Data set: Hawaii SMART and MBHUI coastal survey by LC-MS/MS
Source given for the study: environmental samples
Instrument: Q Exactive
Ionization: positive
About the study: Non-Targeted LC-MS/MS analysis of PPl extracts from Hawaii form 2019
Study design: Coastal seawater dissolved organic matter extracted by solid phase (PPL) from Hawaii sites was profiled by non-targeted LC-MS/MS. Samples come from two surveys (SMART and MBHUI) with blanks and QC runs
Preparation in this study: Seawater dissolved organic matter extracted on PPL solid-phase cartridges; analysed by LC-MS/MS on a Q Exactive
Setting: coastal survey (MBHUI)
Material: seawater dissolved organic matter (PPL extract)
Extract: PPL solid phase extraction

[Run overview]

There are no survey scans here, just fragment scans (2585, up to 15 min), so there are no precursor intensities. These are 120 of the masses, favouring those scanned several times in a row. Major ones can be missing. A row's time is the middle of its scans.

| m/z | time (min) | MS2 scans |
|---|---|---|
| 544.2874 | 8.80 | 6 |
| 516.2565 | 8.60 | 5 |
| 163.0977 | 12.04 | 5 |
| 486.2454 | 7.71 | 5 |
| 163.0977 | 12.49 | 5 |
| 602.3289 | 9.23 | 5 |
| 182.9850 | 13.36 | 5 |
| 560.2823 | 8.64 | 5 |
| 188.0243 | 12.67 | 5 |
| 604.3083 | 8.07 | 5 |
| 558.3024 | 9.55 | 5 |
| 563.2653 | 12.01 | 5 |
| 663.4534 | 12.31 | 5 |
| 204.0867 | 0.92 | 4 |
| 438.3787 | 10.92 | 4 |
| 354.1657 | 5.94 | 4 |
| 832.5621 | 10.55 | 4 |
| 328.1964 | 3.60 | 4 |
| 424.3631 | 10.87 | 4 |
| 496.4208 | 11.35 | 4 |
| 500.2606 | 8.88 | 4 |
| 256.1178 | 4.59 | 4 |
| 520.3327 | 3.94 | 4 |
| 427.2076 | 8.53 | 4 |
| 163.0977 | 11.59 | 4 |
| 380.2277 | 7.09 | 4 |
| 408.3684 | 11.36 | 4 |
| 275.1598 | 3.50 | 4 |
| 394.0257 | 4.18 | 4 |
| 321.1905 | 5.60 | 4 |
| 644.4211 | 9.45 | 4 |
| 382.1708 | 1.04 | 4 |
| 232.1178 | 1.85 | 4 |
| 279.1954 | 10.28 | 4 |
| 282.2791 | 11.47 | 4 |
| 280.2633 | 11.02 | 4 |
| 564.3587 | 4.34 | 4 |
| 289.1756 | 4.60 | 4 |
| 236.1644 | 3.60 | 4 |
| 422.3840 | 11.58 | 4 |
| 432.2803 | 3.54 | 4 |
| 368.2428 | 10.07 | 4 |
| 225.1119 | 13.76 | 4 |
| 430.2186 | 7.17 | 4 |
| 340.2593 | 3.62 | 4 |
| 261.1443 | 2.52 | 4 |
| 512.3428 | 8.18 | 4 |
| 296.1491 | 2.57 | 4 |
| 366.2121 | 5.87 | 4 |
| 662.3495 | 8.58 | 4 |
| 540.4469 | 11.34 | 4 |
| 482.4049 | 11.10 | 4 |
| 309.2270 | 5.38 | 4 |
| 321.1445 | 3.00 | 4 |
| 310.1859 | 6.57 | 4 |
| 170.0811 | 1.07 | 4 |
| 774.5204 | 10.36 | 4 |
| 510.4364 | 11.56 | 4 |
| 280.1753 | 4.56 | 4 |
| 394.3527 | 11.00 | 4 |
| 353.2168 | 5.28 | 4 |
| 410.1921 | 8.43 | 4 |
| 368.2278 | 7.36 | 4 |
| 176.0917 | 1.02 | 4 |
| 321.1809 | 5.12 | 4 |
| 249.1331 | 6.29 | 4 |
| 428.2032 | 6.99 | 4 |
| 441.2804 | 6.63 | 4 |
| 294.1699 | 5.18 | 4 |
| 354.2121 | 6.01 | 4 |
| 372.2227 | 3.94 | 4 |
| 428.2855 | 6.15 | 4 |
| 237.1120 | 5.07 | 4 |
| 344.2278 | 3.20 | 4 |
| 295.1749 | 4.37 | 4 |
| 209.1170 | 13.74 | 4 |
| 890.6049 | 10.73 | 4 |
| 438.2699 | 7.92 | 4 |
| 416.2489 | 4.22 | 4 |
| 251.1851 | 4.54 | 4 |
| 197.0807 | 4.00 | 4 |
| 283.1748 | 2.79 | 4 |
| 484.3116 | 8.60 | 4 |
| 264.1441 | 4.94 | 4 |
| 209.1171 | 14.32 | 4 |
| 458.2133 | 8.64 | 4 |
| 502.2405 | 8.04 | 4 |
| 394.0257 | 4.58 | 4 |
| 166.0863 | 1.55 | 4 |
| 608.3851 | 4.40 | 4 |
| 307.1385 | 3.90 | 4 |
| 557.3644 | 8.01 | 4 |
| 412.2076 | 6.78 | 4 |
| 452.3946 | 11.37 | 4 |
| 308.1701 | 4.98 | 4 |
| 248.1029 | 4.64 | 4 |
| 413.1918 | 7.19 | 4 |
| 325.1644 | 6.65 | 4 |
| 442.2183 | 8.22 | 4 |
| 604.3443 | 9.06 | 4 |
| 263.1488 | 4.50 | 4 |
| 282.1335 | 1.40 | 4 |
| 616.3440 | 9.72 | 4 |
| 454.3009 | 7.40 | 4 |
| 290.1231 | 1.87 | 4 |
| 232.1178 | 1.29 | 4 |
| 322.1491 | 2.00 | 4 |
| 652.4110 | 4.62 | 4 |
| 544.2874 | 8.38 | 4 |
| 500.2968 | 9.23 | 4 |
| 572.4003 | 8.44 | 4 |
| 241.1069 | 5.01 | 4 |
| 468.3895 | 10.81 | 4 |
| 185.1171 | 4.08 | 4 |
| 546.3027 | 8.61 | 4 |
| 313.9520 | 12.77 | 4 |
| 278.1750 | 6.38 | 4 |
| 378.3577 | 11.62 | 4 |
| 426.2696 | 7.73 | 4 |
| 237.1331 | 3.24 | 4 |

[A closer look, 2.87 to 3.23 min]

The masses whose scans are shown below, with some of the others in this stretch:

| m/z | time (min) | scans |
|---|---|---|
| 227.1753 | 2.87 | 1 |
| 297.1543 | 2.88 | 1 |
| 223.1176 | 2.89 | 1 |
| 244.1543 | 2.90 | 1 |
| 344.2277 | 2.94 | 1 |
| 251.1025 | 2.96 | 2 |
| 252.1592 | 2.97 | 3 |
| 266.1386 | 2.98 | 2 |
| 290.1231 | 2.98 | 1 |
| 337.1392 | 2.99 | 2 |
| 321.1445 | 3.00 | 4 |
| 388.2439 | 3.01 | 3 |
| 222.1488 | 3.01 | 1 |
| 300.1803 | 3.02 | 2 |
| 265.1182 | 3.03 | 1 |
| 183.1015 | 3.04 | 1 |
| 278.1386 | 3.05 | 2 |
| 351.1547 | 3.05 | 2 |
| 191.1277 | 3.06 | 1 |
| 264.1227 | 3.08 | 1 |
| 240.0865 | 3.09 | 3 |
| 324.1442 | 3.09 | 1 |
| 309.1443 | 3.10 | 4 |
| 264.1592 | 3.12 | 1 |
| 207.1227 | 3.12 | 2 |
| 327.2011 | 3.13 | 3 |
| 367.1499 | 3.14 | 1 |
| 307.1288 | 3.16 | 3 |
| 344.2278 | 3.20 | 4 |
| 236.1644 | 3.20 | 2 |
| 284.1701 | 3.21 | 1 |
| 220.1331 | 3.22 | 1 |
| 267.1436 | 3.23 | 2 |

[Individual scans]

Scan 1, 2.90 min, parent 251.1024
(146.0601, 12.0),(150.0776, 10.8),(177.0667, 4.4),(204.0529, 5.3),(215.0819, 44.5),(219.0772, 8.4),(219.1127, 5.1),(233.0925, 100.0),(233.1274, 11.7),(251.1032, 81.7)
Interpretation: The ion is C12H15N2O4+.
Fragment ions:
- 146.0601 C9H8NO+ (loss of C3H7NO3)
- 177.0667 C9H9N2O2+ (loss of C3H6O2)
- 215.0819 C12H11N2O2+ (loss of 2 H2O)
- 219.0772 C11H11N2O3+ (loss of CH4O)
- 233.0925 C12H13N2O3+ (loss of H2O)
- 251.1032 C12H15N2O4+ precursor

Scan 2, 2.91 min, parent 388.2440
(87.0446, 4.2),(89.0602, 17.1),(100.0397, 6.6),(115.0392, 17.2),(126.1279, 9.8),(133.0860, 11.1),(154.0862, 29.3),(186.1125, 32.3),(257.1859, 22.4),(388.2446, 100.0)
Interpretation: The ion is C18H34N3O6+. Class: Carboxylic acids and derivatives.
Fragment ions:
- 87.0446 C4H7O2+
- 89.0602 C4H9O2+
- 100.0397 C4H6NO2+
- 115.0392 C5H7O3+
- 126.1279 C8H16N+
- 133.0860 C6H13O3+
- 154.0862 C8H12NO2+
- 186.1125 C9H16NO3+
- 257.1859 C13H25N2O3+ (loss of C5H9NO3)
- 388.2446 C18H34N3O6+ precursor

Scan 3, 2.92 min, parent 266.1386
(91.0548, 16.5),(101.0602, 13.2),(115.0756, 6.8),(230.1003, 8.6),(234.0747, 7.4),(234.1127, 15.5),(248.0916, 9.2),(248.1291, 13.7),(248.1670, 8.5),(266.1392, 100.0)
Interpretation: The ion is C14H20NO4+.
Fragment ions:
- 91.0548 C7H7+ (loss of C7H13NO4)
- 101.0602 C5H9O2+ (loss of C9H11NO2)
- 115.0756 C6H11O2+ (loss of C8H9NO2)
- 234.1127 C13H16NO3+ (loss of CH4O)
- 248.1291 C14H18NO3+ (loss of H2O)
- 266.1392 C14H20NO4+ precursor

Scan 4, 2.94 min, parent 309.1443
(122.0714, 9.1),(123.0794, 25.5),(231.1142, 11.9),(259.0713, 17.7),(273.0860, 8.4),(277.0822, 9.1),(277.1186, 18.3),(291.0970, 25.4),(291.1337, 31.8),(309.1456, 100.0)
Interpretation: The ion is C15H21N2O5+. A better scan would help confirm this.

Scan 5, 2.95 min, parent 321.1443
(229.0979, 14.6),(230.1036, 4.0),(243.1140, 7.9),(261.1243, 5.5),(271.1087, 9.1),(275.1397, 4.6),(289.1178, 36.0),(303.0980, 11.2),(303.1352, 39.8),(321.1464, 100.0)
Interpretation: The ion is C16H21N2O5+.
Fragment ions:
- 229.0979 C13H13N2O2+ (loss of C3H8O3)
- 243.1140 C14H15N2O2+ (loss of C2H6O3)
- 261.1243 C14H17N2O3+ (loss of C2H4O2)
- 271.1087 C15H15N2O3+
- 275.1397 C15H19N2O3+ (loss of CH2O2)
- 303.1352 C16H19N2O4+ (loss of H2O)
- 321.1464 C16H21N2O5+ precursor

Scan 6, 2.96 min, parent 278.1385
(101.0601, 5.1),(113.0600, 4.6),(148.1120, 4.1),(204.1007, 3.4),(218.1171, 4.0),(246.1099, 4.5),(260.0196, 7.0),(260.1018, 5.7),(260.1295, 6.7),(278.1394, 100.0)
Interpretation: Best ion formula, uncertain: C15H20NO4+.
Fragment ions:
- 101.0601 C5H9O2+ (loss of C10H11NO2)
- 113.0600 C6H9O2+ (loss of C9H11NO2)
- 148.1120 C10H14N+ (loss of C5H6O4)
- 260.1295 C15H18NO3+ (loss of H2O)
- 278.1394 C15H20NO4+ precursor

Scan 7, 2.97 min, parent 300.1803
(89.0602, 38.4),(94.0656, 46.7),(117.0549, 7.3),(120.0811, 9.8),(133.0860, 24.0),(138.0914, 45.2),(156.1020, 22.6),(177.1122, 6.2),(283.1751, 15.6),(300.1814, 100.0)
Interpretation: The ion is C15H26NO5+.
Fragment ions:
- 89.0602 C4H9O2+
- 94.0656 C6H8N+
- 117.0549 C5H9O3+ (loss of C10H17NO2)
- 120.0811 C8H10N+ (loss of C7H16O5)
- 133.0860 C6H13O3+ (loss of C9H13NO2)
- 138.0914 C8H12NO+ (loss of C7H14O4)
- 156.1020 C8H14NO2+ (loss of C7H12O3)
- 177.1122 C8H17O4+ (loss of C7H9NO)
- 300.1814 C15H26NO5+ precursor

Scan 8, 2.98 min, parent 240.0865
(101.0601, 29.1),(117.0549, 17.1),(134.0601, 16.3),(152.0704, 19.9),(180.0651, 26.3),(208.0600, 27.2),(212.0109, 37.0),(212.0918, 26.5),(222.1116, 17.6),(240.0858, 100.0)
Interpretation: Losses from the precursor: CO to 212.0918, CH4O to 208.0600, C2H4O2 to 180.0651. Fragments with one fitting formula: 134.0601 C8H8NO+, 117.0549 C5H9O3+, 101.0601 C5H9O2+. No formula scored well. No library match.

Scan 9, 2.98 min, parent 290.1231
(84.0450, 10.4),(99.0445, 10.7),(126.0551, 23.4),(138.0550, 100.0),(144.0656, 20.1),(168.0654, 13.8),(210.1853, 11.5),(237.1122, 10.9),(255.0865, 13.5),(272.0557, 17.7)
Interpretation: The ion is C12H20NO7+.
Fragment ions:
- 84.0450 C4H6NO+
- 99.0445 C5H7O2+ (loss of C7H13NO5)
- 126.0551 C6H8NO2+ (loss of C6H12O5)
- 138.0550 C7H8NO2+ (loss of C5H12O5)
- 144.0656 C6H10NO3+ (loss of C6H10O4)
- 168.0654 C8H10NO3+ (loss of C4H10O4)
- 255.0865 C12H15O6+ (loss of H2O + NH3)

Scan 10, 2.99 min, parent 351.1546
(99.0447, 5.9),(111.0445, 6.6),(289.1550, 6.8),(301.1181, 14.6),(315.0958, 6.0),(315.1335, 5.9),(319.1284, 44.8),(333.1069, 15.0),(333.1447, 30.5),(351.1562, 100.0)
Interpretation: The ion is C17H23N2O6+.

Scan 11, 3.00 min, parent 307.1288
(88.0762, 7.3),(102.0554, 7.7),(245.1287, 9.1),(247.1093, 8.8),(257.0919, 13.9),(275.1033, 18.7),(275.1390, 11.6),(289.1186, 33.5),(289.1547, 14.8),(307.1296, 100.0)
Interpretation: The ion is C15H19N2O5+.
Fragment ions:
- 88.0762 C4H10NO+
- 102.0554 C4H8NO2+
- 245.1287 C14H17N2O2+ (loss of CH2O3)
- 247.1093 C13H15N2O3+ (loss of C2H4O2)
- 275.1033 C14H15N2O4+ (loss of CH4O)
- 289.1186 C15H17N2O4+ (loss of H2O)
- 307.1296 C15H19N2O5+ precursor

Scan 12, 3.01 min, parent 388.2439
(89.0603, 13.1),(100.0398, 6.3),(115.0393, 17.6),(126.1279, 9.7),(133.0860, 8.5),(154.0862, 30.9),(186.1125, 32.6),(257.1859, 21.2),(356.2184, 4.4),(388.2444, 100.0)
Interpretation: The ion is C18H34N3O6+. Class: Carboxylic acids and derivatives.
Fragment ions:
- 89.0603 C4H9O2+
- 100.0398 C4H6NO2+
- 115.0393 C5H7O3+
- 126.1279 C8H16N+
- 133.0860 C6H13O3+
- 154.0862 C8H12NO2+
- 186.1125 C9H16NO3+
- 257.1859 C13H25N2O3+ (loss of C5H9NO3)
- 356.2184 C17H30N3O5+ (loss of CH4O)
- 388.2444 C18H34N3O6+ precursor

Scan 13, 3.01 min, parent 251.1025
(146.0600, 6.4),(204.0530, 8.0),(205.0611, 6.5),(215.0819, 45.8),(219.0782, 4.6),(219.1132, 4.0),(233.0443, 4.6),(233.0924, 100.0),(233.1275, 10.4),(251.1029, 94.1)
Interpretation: The ion is C12H15N2O4+.
Fragment ions:
- 146.0600 C9H8NO+ (loss of C3H7NO3)
- 205.0611 C10H9N2O3+ (loss of C2H6O)
- 215.0819 C12H11N2O2+ (loss of 2 H2O)
- 233.0924 C12H13N2O3+ (loss of H2O)
- 251.1029 C12H15N2O4+ precursor

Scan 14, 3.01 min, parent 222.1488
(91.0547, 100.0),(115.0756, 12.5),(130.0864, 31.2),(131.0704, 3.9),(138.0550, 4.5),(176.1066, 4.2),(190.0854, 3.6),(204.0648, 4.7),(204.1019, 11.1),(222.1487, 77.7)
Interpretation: The ion is C13H20NO2+.
Fragment ions:
- 91.0547 C7H7+ (loss of C6H13NO2)
- 115.0756 C6H11O2+ (loss of C7H9N)
- 130.0864 C6H12NO2+ (loss of C7H8)
- 138.0550 C7H8NO2+ (loss of C6H12)
- 176.1066 C11H14NO+ (loss of C2H6O)
- 222.1487 C13H20NO2+ precursor

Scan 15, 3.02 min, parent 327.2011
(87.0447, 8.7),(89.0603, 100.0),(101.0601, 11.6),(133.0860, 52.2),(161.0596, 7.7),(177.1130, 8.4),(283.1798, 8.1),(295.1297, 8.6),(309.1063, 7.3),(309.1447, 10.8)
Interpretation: [M+H]+ of C14H30O8; best candidate, uncertain: heptaethylene glycol, OCCOCCOCCOCCOCCOCCOCCO.
Possible structures for C14H30O8 [M+H]+ (probability):
- heptaethylene glycol, OCCOCCOCCOCCOCCOCCOCCO, p=62%
- none of these, p=38%
Fragment ions:
- 87.0447 C4H7O2+
- 89.0603 C4H9O2+
- 101.0601 C5H9O2+
- 133.0860 C6H13O3+ (loss of C8H18O5)
- 161.0596 C10H9O2+
- 177.1130 C8H17O4+ (loss of C6H14O4)

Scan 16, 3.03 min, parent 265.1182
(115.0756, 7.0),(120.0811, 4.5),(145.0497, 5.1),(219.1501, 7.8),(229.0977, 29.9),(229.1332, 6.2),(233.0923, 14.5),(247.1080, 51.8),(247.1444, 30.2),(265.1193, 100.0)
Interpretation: The ion is C13H17N2O4+.
Fragment ions:
- 115.0756 C6H11O2+ (loss of C7H6N2O2)
- 120.0811 C8H10N+ (loss of C5H7NO4)
- 145.0497 C6H9O4+ (loss of C7H8N2)
- 229.0977 C13H13N2O2+ (loss of 2 H2O)
- 233.0923 C12H13N2O3+ (loss of CH4O)
- 247.1080 C13H15N2O3+ (loss of H2O)
- 265.1193 C13H17N2O4+ precursor

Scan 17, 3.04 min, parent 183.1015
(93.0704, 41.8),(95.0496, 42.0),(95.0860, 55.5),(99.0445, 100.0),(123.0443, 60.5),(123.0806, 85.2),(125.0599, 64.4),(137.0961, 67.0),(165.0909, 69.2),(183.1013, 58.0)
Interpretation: The ion is C10H15O3+.
Fragment ions:
- 93.0704 C7H9+ (loss of C3H6O3)
- 95.0496 C6H7O+ (loss of C4H8O2)
- 95.0860 C7H11+ (loss of C3H4O3)
- 99.0445 C5H7O2+ (loss of C5H8O)
- 123.0443 C7H7O2+ (loss of C3H8O)
- 123.0806 C8H11O+ (loss of C2H4O2)
- 125.0599 C7H9O2+ (loss of C3H6O)
- 137.0961 C9H13O+ (loss of CH2O2)
- 165.0909 C10H13O2+ (loss of H2O)
- 183.1013 C10H15O3+ precursor

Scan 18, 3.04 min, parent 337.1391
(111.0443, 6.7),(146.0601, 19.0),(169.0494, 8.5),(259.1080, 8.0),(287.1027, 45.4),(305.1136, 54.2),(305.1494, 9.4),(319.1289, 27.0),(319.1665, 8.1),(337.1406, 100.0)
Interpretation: C16H21N2O6+; most likely C16H20N2O6 as [M+H]+. No structure assigned.
Fragment ions:
- 111.0443 C6H7O2+
- 146.0601 C9H8NO+ (loss of C7H13NO5)
- 169.0494 C8H9O4+ (loss of C8H12N2O2)
- 259.1080 C14H15N2O3+ (loss of C2H6O3)
- 287.1027 C15H15N2O4+
- 305.1136 C15H17N2O5+ (loss of CH4O)
- 319.1289 C16H19N2O5+ (loss of H2O)
- 337.1406 C16H21N2O6+ precursor

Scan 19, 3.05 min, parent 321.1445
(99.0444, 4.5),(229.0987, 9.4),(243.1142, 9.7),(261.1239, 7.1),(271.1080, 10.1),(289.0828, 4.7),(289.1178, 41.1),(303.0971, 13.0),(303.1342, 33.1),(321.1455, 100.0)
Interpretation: The ion is C16H21N2O5+.
Fragment ions:
- 99.0444 C5H7O2+
- 229.0987 C13H13N2O2+ (loss of C3H8O3)
- 243.1142 C14H15N2O2+ (loss of C2H6O3)
- 261.1239 C14H17N2O3+ (loss of C2H4O2)
- 271.1080 C15H15N2O3+
- 303.1342 C16H19N2O4+ (loss of H2O)
- 321.1455 C16H21N2O5+ precursor

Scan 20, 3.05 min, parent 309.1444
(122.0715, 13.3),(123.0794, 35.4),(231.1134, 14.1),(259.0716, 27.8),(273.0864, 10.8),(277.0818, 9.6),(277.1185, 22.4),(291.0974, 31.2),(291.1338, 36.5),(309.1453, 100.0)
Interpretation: The ion is C15H21N2O5+. A better scan would help confirm this.

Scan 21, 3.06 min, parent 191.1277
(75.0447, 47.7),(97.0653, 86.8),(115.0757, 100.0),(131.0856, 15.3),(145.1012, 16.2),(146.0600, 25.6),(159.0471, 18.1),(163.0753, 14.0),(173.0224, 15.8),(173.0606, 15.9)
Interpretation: The ion is C9H19O4+. This ion alone may not settle the call.
Fragment ions:
- 75.0447 C3H7O2+ (loss of C6H12O2)
- 97.0653 C6H9O+
- 115.0757 C6H11O2+ (loss of C3H8O2)

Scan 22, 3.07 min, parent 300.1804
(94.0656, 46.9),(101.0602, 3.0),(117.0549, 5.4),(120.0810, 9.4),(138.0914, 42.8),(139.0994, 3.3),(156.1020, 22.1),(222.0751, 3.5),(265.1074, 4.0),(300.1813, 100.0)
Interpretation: Tentative: Rinderine (C15H25NO5, [M+H]+), CC(C)C(O)(C(=O)OCC1=CCN2CCC(O)C12)C(C)O, or a close isomer.
Fragment ions:
- 94.0656 C6H8N+
- 120.0810 C8H10N+ (loss of C7H16O5)
- 138.0914 C8H12NO+ (loss of C7H14O4)
- 156.1020 C8H14NO2+ (loss of C7H12O3)
- 300.1813 C15H26NO5+ precursor

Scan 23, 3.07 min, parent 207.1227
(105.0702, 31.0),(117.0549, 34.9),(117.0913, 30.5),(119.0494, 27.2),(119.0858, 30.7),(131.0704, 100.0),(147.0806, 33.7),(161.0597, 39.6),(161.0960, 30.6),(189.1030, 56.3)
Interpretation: Fragments with one fitting formula: 131.0704 C6H11O3+, 117.0913 C6H13O2+, 117.0549 C5H9O3+. No formula scored well. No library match.

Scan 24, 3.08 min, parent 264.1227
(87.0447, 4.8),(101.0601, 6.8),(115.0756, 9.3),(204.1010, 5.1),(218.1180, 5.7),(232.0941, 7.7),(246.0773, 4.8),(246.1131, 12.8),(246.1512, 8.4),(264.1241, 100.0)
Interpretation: The ion is C14H18NO4+.
Fragment ions:
- 87.0447 C4H7O2+ (loss of C10H11NO2)
- 101.0601 C5H9O2+ (loss of C9H9NO2)
- 115.0756 C6H11O2+ (loss of C8H7NO2)
- 218.1180 C13H16NO2+ (loss of CH2O2)
- 246.1131 C14H16NO3+ (loss of H2O)
- 264.1241 C14H18NO4+ precursor

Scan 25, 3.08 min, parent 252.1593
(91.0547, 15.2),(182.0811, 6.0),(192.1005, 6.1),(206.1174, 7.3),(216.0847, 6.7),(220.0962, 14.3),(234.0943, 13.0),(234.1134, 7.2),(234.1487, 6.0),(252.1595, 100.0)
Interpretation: Best ion formula, uncertain: C14H22NO3+.
Fragment ions:
- 91.0547 C7H7+ (loss of C7H15NO3)
- 182.0811 C9H12NO3+ (loss of C5H10)
- 206.1174 C12H16NO2+ (loss of C2H6O)
- 234.1487 C14H20NO2+ (loss of H2O)
- 252.1595 C14H22NO3+ precursor

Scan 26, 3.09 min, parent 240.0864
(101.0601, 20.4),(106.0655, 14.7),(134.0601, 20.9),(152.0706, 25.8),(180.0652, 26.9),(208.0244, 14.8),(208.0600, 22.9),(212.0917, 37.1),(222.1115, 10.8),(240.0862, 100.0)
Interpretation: The ion is C11H14NO5+.
Fragment ions:
- 101.0601 C5H9O2+ (loss of C6H5NO3)
- 106.0655 C7H8N+ (loss of C4H6O5)
- 134.0601 C8H8NO+ (loss of C3H6O4)
- 152.0706 C8H10NO2+ (loss of C3H4O3)
- 180.0652 C9H10NO3+ (loss of C2H4O2)
- 212.0917 C10H14NO4+ (loss of CO)
- 240.0862 C11H14NO5+ precursor

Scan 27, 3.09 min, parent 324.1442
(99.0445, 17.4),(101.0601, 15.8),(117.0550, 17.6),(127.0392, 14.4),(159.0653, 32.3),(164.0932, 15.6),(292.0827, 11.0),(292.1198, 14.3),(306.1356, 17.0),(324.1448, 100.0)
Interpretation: C16H22NO6+; most likely C16H21NO6 as [M+H]+. No structure assigned.
Fragment ions:
- 99.0445 C5H7O2+
- 101.0601 C5H9O2+
- 117.0550 C5H9O3+
- 127.0392 C6H7O3+ (loss of C10H15NO3)
- 159.0653 C7H11O4+ (loss of C9H11NO2)
- 164.0932 C6H14NO4+ (loss of C10H8O2)
- 292.1198 C15H18NO5+ (loss of CH4O)
- 306.1356 C16H20NO5+ (loss of H2O)
- 324.1448 C16H22NO6+ precursor

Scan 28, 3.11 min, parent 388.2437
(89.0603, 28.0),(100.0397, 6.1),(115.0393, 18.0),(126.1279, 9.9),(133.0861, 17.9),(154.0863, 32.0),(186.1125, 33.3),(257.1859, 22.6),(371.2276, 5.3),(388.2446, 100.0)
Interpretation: The ion is C18H34N3O6+.
Fragment ions:
- 89.0603 C4H9O2+
- 100.0397 C4H6NO2+
- 115.0393 C5H7O3+
- 126.1279 C8H16N+
- 133.0861 C6H13O3+
- 154.0863 C8H12NO2+
- 186.1125 C9H16NO3+
- 257.1859 C13H25N2O3+ (loss of C5H9NO3)
- 388.2446 C18H34N3O6+ precursor

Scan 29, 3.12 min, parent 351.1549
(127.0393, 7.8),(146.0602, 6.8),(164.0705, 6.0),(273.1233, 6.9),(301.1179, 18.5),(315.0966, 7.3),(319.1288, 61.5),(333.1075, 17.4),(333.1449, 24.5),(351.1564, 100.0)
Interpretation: The ion is C17H23N2O6+.

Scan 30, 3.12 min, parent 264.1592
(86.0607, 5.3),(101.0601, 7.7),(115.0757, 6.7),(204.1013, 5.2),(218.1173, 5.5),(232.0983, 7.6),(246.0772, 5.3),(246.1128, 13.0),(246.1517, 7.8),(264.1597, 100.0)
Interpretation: C15H22NO3+; most likely C15H21NO3 as [M+H]+. No structure assigned.
Fragment ions:
- 86.0607 C4H8NO+ (loss of C11H14O2)
- 101.0601 C5H9O2+ (loss of C10H13NO)
- 115.0757 C6H11O2+ (loss of C9H11NO)
- 218.1173 C13H16NO2+ (loss of C2H6O)
- 264.1597 C15H22NO3+ precursor

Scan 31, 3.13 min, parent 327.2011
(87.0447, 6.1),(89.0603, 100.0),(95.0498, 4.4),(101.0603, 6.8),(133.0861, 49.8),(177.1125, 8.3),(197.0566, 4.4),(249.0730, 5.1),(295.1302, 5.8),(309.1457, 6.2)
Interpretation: [M+H]+ of C14H30O8; a weak lead is heptaethylene glycol, OCCOCCOCCOCCOCCOCCOCCO or something close to it.
Possible structures for C14H30O8 [M+H]+ (probability):
- heptaethylene glycol, OCCOCCOCCOCCOCCOCCOCCO, p=13%
- none of these, p=87%
Fragment ions:
- 87.0447 C4H7O2+
- 89.0603 C4H9O2+
- 95.0498 C6H7O+
- 101.0603 C5H9O2+
- 133.0861 C6H13O3+ (loss of C8H18O5)
- 177.1125 C8H17O4+ (loss of C6H14O4)

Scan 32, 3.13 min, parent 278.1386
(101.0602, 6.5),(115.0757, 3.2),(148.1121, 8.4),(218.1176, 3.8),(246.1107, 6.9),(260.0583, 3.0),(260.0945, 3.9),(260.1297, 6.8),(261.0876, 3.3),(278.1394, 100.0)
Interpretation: The ion is C15H20NO4+.
Fragment ions:
- 101.0602 C5H9O2+ (loss of C10H11NO2)
- 115.0757 C6H11O2+ (loss of C9H9NO2)
- 148.1121 C10H14N+ (loss of C5H6O4)
- 218.1176 C13H16NO2+ (loss of C2H4O2)
- 260.1297 C15H18NO3+ (loss of H2O)
- 278.1394 C15H20NO4+ precursor

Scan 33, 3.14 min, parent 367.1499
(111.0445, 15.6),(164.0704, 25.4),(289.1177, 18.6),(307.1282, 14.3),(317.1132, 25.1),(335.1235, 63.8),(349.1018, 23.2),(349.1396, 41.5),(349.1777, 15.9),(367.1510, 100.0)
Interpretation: C17H23N2O7+; most likely C17H22N2O7 as [M+H]+. No structure assigned. A better scan would help confirm this.
Fragment ions:
- 111.0445 C6H7O2+
- 164.0704 C9H10NO2+
- 317.1132 C16H17N2O5+
- 349.1396 C17H21N2O6+ (loss of H2O)
- 367.1510 C17H23N2O7+ precursor

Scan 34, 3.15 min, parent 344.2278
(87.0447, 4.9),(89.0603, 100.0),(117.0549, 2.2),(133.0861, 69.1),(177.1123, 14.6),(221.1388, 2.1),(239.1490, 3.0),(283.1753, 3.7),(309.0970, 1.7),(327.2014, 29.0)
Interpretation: Elutes with scan 15, and the two masses fit one molecule, C14H30O8, as [M+H]+ there and [M+NH4]+ here. Best structure, with high confidence: heptaethylene glycol, OCCOCCOCCOCCOCCOCCOCCO (C14H30O8, [M+NH4]+).
Possible structures for C14H30O8 [M+NH4]+ (probability):
- heptaethylene glycol, OCCOCCOCCOCCOCCOCCOCCO, p=96%
- none of these, p=4%
Fragment ions:
- 87.0447 C4H7O2+
- 89.0603 C4H9O2+ (*CCOCCO)
- 133.0861 C6H13O3+ (*CCOCCOCCO)
- 177.1123 C8H17O4+ (*CCOCCOCCOCCO)
- 327.2014 C14H31O8+ (loss of NH3)

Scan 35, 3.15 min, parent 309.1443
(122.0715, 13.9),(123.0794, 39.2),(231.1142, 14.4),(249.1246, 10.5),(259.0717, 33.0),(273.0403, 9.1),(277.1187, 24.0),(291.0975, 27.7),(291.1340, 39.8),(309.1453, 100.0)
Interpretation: The ion is C15H21N2O5+. A better scan would help confirm this.

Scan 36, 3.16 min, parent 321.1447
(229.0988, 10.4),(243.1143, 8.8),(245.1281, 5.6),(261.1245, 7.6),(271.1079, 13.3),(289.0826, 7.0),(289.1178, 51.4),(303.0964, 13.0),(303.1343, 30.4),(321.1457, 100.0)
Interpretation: The ion is C16H21N2O5+.

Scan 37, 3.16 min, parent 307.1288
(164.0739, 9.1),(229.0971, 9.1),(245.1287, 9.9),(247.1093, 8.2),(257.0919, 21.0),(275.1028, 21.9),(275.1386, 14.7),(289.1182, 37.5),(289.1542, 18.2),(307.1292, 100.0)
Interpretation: The ion is C15H19N2O5+.

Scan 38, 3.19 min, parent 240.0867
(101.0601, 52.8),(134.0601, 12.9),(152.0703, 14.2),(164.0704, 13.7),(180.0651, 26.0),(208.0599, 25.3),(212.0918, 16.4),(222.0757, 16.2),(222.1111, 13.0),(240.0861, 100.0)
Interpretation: The ion is C11H14NO5+.
Fragment ions:
- 101.0601 C5H9O2+ (loss of C6H5NO3)
- 134.0601 C8H8NO+ (loss of C3H6O4)
- 152.0703 C8H10NO2+ (loss of C3H4O3)
- 164.0704 C9H10NO2+ (loss of C2H4O3)
- 212.0918 C10H14NO4+ (loss of CO)
- 240.0861 C11H14NO5+ precursor

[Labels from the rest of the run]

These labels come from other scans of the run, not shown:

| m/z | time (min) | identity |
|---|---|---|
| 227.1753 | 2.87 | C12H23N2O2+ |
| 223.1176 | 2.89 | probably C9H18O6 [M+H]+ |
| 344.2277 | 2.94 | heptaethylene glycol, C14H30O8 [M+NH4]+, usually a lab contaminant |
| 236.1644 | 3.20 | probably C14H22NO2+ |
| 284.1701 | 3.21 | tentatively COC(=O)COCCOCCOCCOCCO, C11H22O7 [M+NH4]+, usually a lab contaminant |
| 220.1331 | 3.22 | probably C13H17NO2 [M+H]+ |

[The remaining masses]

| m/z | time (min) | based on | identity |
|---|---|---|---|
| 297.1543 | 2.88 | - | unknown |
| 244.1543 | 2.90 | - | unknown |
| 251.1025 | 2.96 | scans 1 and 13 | C12H15N2O4+ |
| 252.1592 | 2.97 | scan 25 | tentatively C14H22NO3+ |
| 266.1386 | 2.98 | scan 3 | C14H20NO4+ |
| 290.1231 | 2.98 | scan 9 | C12H20NO7+ |
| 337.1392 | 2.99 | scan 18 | probably C16H20N2O6 [M+H]+ |
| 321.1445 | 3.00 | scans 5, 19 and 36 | C16H21N2O5+ |
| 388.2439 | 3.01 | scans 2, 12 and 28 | C18H34N3O6+ |
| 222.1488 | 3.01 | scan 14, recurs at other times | C13H20NO2+ (perhaps background, or a peak's tail) |
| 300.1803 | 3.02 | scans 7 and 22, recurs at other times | tentatively Rinderine or an isomer, C15H25NO5 [M+H]+ (perhaps background, or a peak's tail) |
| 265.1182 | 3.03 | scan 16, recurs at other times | C13H17N2O4+ (perhaps background, or a peak's tail) |
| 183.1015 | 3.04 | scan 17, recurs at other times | C10H15O3+ (perhaps background, or a peak's tail) |
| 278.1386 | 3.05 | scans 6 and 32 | tentatively C15H20NO4+ |
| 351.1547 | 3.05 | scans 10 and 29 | probably C17H23N2O6+ |
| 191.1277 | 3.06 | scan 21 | probably C9H19O4+ |
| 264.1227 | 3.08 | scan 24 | C14H18NO4+ |
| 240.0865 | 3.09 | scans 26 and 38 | C11H14NO5+ |
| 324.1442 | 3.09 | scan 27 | probably C16H21NO6 [M+H]+ |
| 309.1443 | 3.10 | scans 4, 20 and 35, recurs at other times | probably C15H21N2O5+ (perhaps background, or a peak's tail) |
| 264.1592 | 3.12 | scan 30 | probably C15H21NO3 [M+H]+ |
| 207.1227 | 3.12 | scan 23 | unknown |
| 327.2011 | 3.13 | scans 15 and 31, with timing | probably [M+H]+ of the molecule that gives 344.2278 (heptaethylene glycol), usually a lab contaminant |
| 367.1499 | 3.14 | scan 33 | probably C17H22N2O7 [M+H]+ |
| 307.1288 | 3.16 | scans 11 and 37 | C15H19N2O5+ |
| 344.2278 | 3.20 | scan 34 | heptaethylene glycol, C14H30O8 [M+NH4]+, usually a lab contaminant |
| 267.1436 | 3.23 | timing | probably [M+H]+ of the molecule that gives 284.1701 (tentatively COC(=O)COCCOCCOCCOCCO), usually a lab contaminant |

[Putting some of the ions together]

- At 3.20 min, 2 masses probably come from one molecule, heptaethylene glycol (C14H30O8), usually a lab contaminant: 344.2278 [M+NH4]+ and 327.2011 [M+H]+.
- At 3.21 min, 2 masses probably come from one molecule, tentatively COC(=O)COCCOCCOCCOCCO (C11H22O7), usually a lab contaminant: 284.1701 [M+NH4]+ and 267.1436 [M+H]+.